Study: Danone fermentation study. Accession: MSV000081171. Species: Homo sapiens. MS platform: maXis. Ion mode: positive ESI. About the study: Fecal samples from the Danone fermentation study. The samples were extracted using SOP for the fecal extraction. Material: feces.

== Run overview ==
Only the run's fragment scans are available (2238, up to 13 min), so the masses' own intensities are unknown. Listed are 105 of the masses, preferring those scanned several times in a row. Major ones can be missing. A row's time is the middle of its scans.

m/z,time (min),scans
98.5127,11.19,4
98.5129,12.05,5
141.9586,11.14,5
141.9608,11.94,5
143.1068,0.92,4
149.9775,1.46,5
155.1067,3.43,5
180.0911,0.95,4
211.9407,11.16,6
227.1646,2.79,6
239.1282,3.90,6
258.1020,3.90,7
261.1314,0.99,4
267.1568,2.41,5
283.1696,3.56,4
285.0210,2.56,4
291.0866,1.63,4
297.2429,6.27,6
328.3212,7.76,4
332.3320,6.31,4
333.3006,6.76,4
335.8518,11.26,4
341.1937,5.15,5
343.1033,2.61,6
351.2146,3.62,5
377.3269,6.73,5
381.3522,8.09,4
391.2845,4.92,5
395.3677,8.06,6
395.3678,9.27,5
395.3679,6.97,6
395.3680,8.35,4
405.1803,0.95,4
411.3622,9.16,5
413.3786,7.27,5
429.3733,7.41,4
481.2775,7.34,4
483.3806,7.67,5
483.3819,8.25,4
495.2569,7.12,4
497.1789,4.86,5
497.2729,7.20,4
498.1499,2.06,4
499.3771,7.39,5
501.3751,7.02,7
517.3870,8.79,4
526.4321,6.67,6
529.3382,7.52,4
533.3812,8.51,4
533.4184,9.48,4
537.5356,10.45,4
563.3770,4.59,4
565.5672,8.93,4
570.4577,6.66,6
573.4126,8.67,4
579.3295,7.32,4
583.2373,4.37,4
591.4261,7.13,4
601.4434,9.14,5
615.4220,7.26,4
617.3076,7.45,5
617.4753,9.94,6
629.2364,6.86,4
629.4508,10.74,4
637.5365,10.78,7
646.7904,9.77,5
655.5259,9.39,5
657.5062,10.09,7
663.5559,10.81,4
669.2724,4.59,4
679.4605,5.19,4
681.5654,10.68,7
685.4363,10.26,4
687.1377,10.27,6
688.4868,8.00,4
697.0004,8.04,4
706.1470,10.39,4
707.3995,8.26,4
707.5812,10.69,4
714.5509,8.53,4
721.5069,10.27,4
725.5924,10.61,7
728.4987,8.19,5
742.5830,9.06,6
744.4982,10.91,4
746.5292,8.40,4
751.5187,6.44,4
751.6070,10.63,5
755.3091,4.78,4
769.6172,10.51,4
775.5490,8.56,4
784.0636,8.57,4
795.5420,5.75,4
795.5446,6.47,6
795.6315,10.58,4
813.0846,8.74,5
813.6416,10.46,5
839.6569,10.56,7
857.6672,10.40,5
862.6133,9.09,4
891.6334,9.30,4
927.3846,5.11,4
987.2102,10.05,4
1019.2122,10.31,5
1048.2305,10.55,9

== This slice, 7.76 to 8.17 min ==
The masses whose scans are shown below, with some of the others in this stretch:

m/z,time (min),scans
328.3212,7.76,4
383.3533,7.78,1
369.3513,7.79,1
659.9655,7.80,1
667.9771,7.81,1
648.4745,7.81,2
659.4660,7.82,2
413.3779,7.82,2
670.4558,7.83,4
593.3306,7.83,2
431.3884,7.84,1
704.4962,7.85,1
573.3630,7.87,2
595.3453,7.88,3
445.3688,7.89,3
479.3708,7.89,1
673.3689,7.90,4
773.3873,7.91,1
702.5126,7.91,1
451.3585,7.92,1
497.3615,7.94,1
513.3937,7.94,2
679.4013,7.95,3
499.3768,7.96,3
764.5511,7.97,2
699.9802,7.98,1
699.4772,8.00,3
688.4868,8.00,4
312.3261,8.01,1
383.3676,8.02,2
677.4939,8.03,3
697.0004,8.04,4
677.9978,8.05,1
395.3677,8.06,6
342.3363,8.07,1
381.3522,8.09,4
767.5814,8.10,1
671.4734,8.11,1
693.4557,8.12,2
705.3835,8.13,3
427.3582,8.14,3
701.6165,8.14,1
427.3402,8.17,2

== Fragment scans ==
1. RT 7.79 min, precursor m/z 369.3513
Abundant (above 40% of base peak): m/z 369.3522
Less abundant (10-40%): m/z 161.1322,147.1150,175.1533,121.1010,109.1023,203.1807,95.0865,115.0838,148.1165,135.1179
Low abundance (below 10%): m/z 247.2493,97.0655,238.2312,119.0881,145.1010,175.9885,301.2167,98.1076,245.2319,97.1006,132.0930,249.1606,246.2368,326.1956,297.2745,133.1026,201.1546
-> Ion formula probably C27H45+.

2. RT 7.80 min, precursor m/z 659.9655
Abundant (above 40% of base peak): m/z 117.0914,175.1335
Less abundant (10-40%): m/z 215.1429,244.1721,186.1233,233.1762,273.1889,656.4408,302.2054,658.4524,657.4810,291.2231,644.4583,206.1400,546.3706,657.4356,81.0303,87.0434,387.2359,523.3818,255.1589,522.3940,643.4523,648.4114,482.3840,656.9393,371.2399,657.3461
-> Low-mass fragments fit 117.0914 C6H13O2+, 87.0434 C4H7O2+. Formula: undetermined. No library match.

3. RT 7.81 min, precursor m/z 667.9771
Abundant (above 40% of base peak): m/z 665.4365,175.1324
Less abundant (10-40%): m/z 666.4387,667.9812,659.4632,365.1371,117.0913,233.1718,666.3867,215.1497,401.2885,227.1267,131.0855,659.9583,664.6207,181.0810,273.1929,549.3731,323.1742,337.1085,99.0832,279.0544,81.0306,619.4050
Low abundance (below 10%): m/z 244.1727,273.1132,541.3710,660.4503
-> Low-mass fragments fit 131.0855 C10H11+, 117.0913 C6H13O2+. Formula: undetermined. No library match.

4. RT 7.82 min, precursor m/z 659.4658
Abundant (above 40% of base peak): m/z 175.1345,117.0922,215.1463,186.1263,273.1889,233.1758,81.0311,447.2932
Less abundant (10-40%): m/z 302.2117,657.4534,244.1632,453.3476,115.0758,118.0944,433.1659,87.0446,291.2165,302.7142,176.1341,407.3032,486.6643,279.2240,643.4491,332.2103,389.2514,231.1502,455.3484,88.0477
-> Low-mass fragments fit 115.0758 C6H11O2+, 87.0446 C4H7O2+. Formula: undetermined. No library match.

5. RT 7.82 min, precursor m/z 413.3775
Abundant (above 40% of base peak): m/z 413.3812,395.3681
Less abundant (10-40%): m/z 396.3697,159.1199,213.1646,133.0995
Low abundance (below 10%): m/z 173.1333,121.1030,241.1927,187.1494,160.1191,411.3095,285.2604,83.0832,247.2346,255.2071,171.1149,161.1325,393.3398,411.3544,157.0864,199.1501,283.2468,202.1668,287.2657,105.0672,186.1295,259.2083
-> Precursor loses H2O to 395.3681. Low-mass fragments fit 161.1325 C12H17+, 157.0864 C8H13O3+. Formula: undetermined. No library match.

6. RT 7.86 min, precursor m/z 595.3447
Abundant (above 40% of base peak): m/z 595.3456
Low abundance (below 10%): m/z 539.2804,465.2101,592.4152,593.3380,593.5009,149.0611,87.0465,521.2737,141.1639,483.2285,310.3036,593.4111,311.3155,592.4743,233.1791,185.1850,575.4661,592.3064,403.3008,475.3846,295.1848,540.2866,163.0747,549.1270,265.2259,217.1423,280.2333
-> Precursor loses C4H8 to 539.2804. Ion formula probably C30H52NaO10+. This ion alone may not settle the call.

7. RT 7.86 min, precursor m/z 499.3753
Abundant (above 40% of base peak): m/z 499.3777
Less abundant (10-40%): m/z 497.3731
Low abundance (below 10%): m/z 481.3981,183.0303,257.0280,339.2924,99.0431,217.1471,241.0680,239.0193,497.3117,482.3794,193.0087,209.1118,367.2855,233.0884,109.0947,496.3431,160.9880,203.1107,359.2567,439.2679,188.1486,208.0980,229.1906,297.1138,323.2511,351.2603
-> Ion formula probably C30H52NaO4+. This scan alone may not settle the call.

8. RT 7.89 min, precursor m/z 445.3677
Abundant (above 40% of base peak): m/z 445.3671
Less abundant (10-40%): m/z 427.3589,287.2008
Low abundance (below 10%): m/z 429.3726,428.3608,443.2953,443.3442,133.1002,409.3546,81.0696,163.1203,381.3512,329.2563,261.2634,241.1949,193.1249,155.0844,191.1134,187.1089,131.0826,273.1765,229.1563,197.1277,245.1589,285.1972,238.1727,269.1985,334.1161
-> Precursor loses CH2O2 + H2O to 381.3512. Ion formula probably C29H49O3+.

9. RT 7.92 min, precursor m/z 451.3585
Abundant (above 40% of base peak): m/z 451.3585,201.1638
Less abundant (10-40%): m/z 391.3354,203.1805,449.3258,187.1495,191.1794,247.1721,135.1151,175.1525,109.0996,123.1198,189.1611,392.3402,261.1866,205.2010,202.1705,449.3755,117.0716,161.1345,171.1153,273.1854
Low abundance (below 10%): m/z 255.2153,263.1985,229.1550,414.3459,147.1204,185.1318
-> Precursor loses C2H4O2 to 391.3354. The ion is C31H47O2+.

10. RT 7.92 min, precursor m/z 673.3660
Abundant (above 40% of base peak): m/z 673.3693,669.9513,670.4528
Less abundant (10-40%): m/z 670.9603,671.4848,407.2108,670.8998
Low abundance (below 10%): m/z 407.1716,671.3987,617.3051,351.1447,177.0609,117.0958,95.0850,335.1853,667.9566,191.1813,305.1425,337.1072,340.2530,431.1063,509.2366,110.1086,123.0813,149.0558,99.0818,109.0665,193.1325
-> Precursor loses C4H8 to 617.3051. Low-mass fragments fit 95.0850 C7H11+. Formula: undetermined. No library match.

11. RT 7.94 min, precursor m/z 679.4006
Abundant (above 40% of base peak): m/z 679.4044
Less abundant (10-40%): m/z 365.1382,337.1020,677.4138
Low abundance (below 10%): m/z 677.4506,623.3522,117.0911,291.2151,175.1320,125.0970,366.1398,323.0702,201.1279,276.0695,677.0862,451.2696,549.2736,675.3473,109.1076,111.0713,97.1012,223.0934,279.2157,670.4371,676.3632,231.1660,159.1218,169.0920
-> Ion formula probably C37H59O11+. This scan alone may not settle the call.

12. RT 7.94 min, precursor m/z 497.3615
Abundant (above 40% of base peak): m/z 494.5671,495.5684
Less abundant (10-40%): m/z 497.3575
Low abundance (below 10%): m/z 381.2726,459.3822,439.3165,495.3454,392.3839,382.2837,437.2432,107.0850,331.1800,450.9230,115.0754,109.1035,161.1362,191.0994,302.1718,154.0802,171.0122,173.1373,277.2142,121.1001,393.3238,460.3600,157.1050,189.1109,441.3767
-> Ion formula probably C32H49O4+. This scan alone may not settle the call. Much of the strong signal is not assigned to this ion.

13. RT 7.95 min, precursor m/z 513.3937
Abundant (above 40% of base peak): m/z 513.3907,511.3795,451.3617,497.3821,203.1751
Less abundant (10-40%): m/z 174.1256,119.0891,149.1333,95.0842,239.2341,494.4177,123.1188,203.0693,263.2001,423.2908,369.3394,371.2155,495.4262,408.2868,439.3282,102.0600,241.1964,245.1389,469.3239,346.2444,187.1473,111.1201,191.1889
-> The ion is C33H53O4+.

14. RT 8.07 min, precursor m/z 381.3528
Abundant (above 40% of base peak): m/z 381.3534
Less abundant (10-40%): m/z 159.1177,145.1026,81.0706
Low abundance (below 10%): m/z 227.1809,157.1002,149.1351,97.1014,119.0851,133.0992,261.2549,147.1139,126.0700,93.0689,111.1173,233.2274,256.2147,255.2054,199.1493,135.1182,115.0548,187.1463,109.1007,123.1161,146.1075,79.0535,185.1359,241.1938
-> Ion formula probably C28H45+. This scan alone may not settle the call.

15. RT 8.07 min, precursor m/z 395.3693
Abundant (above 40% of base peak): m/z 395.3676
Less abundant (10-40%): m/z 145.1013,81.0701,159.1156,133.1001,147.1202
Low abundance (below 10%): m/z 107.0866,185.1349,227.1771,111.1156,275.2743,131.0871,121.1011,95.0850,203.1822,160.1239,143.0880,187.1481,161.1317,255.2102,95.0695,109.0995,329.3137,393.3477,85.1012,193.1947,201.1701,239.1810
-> Ion formula probably C29H47+. This scan alone may not settle the call.
Chance of each structure: Ikshusterol, CCC(CCC(C)C1CCC2C3C(O)C=C4CC(O)CCC4(C)C3CCC12C)C(C)C as [M+H-2H2O]+: 23% | Stigmast-4-ene-3,6-diol, CCC(CCC(C)C1CCC2C3CC(O)C4=CC(O)CCC4(C)C3CCC12C)C(C)C as [M+H-2H2O]+: 4% | CCC(C=CC(C)C1CCC2C3CC=C4CC=CCC4(C)C3CCC12C)C(C)C as [M+H]+: 3% | other: 70%

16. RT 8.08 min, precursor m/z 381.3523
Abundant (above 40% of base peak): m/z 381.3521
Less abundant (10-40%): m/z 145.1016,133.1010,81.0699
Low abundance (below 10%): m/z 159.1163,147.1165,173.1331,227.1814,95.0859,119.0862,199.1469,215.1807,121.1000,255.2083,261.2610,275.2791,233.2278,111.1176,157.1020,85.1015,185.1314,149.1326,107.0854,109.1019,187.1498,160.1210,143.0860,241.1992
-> Ion formula probably C28H45+.

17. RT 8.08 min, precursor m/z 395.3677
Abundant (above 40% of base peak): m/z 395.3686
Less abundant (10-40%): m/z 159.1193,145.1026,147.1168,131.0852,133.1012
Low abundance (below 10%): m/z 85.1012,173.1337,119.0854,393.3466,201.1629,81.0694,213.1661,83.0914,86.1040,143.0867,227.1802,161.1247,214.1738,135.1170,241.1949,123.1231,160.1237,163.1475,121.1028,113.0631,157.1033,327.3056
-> Precursor loses C5H8 to 327.3056. Ion formula probably C29H47+. This scan alone may not settle the call.

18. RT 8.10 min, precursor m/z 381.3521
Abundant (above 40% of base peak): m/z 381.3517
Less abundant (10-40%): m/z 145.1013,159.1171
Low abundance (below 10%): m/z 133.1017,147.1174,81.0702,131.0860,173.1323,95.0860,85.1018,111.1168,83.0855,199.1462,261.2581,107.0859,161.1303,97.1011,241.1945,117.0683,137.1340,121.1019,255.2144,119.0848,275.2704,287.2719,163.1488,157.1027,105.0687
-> Ion C28H45+, likely [M+H-2H2O]+ of C28H48O2; structure open.
Chance of each structure for C28H48O2 [M+H-2H2O]+: CC(C)C(C)CCC(C)C1CCC2C3C(O)C=C4CC(O)CCC4(C)C3CCC12C: 10% | other: 90%

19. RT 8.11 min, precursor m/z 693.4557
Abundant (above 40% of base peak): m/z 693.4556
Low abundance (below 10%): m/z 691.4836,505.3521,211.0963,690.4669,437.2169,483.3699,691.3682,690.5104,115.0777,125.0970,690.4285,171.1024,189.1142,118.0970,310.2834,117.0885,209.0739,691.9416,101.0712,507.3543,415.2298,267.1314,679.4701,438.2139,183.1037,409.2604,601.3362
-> The ion is C37H66NaO10+. This scan alone may not settle the call.

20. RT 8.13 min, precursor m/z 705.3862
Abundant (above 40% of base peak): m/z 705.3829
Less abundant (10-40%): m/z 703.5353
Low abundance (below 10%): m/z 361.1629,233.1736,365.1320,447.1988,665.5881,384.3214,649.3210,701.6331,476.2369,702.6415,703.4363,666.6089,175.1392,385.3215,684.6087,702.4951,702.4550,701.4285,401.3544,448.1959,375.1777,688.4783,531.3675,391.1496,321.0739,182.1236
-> Precursor loses C4H8 to 649.3210. Ion formula probably C36H58NaO12+. This scan alone may not settle the call.

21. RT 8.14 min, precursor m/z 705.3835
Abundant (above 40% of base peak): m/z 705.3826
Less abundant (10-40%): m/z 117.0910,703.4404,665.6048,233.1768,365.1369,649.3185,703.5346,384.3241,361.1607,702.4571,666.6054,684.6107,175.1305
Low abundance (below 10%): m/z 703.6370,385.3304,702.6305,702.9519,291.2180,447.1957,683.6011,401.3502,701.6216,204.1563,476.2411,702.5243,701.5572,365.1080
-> Precursor loses C4H8 to 649.3185. Ion formula probably C36H58NaO12+. This scan alone may not settle the call.

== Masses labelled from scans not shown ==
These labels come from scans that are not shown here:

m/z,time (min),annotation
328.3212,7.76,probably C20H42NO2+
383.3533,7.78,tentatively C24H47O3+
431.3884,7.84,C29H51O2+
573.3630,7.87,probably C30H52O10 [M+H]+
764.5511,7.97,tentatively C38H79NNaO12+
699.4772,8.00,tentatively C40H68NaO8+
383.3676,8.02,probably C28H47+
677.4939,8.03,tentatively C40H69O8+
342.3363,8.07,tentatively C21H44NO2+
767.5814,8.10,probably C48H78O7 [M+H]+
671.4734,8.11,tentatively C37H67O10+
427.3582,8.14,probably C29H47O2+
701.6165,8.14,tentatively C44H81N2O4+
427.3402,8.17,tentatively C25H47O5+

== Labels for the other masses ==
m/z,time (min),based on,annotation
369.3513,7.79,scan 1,tentatively C27H45+
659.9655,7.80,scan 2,unassigned
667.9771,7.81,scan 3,unassigned
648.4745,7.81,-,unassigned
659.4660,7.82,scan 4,unassigned
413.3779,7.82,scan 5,unassigned
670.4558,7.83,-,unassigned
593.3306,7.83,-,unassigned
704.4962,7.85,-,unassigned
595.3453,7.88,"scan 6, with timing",probably [M+Na]+ of the molecule that gives 573.3630 (C30H52O10)
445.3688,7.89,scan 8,tentatively C29H49O3+
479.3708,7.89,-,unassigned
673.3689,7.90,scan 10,unassigned
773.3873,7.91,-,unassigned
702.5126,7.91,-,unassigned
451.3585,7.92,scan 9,probably C31H47O2+
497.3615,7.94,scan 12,tentatively C32H49O4+ (the spectrum may be mixed)
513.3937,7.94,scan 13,probably C33H53O4+
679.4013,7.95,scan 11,tentatively C37H59O11+
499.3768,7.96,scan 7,tentatively C30H52NaO4+
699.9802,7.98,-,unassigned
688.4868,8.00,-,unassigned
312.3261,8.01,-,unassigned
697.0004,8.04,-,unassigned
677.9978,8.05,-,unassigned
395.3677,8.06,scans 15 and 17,tentatively C29H47+
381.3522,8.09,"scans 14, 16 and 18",probably C28H48O2 [M+H-2H2O]+
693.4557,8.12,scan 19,probably C37H66NaO10+
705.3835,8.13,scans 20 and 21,tentatively C36H58NaO12+

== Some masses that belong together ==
- At 7.87 min, 2 masses probably come from one molecule, C30H52O10: 573.3630 [M+H]+ and 595.3453 [M+Na]+.